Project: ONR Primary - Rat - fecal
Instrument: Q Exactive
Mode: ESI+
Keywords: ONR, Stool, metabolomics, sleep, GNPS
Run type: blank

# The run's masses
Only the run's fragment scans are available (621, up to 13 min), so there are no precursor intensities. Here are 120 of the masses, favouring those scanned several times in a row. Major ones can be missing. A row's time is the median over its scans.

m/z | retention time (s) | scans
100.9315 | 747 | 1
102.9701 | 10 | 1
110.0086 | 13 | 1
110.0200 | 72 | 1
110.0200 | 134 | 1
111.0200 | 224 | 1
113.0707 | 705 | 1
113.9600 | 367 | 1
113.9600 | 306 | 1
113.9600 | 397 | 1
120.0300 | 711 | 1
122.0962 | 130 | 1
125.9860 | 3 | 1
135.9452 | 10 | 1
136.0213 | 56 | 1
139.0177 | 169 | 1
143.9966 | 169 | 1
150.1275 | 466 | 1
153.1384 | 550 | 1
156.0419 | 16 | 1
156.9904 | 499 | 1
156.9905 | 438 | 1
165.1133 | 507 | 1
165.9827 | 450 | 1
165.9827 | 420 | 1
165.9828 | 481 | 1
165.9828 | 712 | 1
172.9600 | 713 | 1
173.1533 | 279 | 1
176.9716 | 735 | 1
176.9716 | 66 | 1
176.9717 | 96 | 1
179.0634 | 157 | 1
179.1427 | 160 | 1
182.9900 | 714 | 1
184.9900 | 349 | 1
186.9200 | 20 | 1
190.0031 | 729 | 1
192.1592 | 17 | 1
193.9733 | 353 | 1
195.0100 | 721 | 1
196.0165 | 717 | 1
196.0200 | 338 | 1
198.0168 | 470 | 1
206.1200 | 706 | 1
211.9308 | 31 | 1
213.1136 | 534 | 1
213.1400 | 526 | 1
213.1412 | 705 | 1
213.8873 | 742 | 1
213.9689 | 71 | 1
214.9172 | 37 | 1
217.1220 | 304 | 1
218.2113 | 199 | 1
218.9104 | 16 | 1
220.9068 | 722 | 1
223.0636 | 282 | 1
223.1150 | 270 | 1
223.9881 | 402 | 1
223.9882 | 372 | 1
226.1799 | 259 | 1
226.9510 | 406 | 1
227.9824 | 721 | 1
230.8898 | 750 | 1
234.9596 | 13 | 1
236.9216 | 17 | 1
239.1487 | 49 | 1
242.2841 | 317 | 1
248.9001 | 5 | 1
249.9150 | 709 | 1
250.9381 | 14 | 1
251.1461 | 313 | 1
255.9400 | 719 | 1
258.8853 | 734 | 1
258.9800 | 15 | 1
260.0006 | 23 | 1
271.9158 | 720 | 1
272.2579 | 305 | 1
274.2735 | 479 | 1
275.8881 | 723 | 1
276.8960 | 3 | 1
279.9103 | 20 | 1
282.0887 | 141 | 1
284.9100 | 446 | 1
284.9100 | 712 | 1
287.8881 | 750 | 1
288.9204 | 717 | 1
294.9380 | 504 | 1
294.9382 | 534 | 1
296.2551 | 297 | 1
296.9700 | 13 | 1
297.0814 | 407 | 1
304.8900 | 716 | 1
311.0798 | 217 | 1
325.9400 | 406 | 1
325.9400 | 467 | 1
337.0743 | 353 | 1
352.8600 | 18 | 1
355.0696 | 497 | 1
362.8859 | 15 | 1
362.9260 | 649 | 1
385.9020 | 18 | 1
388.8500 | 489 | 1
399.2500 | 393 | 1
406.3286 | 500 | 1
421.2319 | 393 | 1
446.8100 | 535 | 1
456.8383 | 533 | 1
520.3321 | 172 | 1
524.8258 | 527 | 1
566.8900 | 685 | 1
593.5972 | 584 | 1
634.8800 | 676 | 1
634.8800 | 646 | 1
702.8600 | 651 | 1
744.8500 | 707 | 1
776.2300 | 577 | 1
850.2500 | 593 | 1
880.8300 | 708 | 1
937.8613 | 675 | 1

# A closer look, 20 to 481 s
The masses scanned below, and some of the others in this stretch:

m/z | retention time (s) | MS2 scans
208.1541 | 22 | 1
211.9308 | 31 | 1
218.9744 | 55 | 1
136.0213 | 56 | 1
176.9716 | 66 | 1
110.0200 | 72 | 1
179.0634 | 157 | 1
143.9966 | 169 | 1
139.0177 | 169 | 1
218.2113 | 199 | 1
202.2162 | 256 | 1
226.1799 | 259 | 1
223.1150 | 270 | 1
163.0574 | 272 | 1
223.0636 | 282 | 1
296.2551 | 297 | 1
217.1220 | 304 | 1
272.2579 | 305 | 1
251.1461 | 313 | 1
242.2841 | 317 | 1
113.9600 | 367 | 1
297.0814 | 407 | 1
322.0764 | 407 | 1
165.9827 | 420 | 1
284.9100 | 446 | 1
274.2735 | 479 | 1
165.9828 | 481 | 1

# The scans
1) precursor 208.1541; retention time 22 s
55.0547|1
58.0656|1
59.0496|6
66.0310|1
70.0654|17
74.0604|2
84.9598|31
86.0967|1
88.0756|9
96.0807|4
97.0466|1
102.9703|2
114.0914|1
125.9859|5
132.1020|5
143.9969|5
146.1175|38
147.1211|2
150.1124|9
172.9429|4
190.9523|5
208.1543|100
Ion formula C9H22NO4+; adduct and structure open. Estimated probability 0.93.
Peak formulas, by exact mass:
59.0496 C3H7O+
70.0654 C4H8N+
74.0604 C3H8NO+
88.0756 C4H10NO+
96.0807 C6H10N+
132.1020 C6H14NO2+ (loss of C3H8O2)
146.1175 C7H16NO2+ (loss of C2H6O2)
150.1124 C6H16NO3+ (loss of C3H6O)
208.1543 C9H22NO4+ precursor

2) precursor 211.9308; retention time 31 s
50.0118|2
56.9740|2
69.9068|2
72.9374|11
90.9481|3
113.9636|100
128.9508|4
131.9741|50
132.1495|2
Reads as inorganic or metal-containing ion. Estimated probability 0.80.

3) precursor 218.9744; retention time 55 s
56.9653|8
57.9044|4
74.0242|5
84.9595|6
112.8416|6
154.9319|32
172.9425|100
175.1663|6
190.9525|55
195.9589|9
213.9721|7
Reads as inorganic or metal-containing ion. Estimated probability 0.80.

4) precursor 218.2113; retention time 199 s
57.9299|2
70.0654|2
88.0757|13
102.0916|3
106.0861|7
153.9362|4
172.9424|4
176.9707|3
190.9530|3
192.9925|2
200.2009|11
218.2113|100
Ion formula C12H28NO2+; adduct and structure open. Estimated probability 1.00.
Peak formulas, by exact mass:
200.2009 C12H26NO+ (loss of H2O)
218.2113 C12H28NO2+ precursor

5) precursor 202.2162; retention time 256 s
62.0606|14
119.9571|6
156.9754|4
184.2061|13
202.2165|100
Ion formula C12H28NO+; adduct and structure open. Estimated probability 0.98.
Peak formulas, by exact mass:
62.0606 C2H8NO+
184.2061 C12H26N+ (loss of H2O)
202.2165 C12H28NO+ precursor

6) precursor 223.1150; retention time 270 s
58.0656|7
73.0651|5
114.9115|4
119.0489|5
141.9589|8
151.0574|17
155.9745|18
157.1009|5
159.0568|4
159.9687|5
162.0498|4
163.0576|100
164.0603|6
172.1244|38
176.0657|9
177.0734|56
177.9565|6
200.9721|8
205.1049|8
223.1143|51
Likely formula C13H18OS ([M+H]+, ion C13H19OS+). Estimated probability 0.90. Likely class: Thiophenols.
Peak formulas, by exact mass:
73.0651 C4H9O+
119.0489 C8H7O+
151.0574 C9H11S+ (loss of C4H8O)
157.1009 C12H13+
163.0576 C10H11S+ (loss of C3H8O)
172.1244 C13H16+•
177.0734 C11H13S+ (loss of C2H6O)
205.1049 C13H17S+ (loss of H2O)
223.1143 C13H19OS+ precursor

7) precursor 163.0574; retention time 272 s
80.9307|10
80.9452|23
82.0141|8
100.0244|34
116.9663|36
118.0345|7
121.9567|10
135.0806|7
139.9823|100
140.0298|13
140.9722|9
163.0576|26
Ion formula C10H11S+; adduct and structure open. May be an in-source fragment. Much of the strong signal is not assigned to this ion.

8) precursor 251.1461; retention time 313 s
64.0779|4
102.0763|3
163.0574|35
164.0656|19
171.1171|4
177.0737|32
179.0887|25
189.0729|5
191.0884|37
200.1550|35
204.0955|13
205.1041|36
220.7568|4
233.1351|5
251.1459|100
Ion formula probably C15H23OS+. Estimated probability 0.87.
Peak formulas, by exact mass:
163.0574 C10H11S+ (loss of C5H12O)
164.0656 C10H12S+•
171.1171 C13H15+
177.0737 C11H13S+ (loss of C4H10O)
179.0887 C11H15S+ (loss of C4H8O)
189.0729 C12H13S+
191.0884 C12H15S+ (loss of C3H8O)
205.1041 C13H17S+ (loss of C2H6O)
233.1351 C15H21S+ (loss of H2O)
251.1459 C15H23OS+ precursor

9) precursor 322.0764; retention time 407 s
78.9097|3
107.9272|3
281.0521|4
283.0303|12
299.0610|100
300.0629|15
Reads as siloxane background ion. Estimated probability 0.95.

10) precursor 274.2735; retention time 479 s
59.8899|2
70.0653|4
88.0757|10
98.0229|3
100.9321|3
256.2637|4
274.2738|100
Ion formula C16H36NO2+; adduct and structure open. Estimated probability 1.00.
Peak formulas, by exact mass:
70.0653 C4H8N+
88.0757 C4H10NO+
256.2637 C16H34NO+ (loss of H2O)
274.2738 C16H36NO2+ precursor

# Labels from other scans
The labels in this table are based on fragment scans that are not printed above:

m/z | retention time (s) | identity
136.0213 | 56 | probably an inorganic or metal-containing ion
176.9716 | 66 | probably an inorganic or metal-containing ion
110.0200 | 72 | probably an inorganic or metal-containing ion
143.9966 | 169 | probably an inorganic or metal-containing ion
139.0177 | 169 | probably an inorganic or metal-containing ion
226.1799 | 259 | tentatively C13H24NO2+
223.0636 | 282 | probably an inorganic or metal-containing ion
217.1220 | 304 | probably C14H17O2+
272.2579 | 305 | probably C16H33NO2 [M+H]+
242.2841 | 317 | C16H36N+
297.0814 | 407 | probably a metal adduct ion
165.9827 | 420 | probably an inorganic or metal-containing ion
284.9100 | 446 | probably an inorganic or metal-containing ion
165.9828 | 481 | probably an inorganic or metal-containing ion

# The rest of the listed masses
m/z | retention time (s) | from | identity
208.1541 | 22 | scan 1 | C9H22NO4+
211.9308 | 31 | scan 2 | probably an inorganic or metal-containing ion
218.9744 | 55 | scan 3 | probably an inorganic or metal-containing ion
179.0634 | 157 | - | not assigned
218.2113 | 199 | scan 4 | C12H28NO2+
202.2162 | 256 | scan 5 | C12H28NO+
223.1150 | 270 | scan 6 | probably C13H18OS [M+H]+
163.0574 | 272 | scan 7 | probably C10H11S+ (the spectrum may be mixed)
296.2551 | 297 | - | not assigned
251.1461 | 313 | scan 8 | tentatively C15H23OS+
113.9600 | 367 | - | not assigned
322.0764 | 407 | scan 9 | probably a siloxane background ion
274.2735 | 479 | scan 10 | C16H36NO2+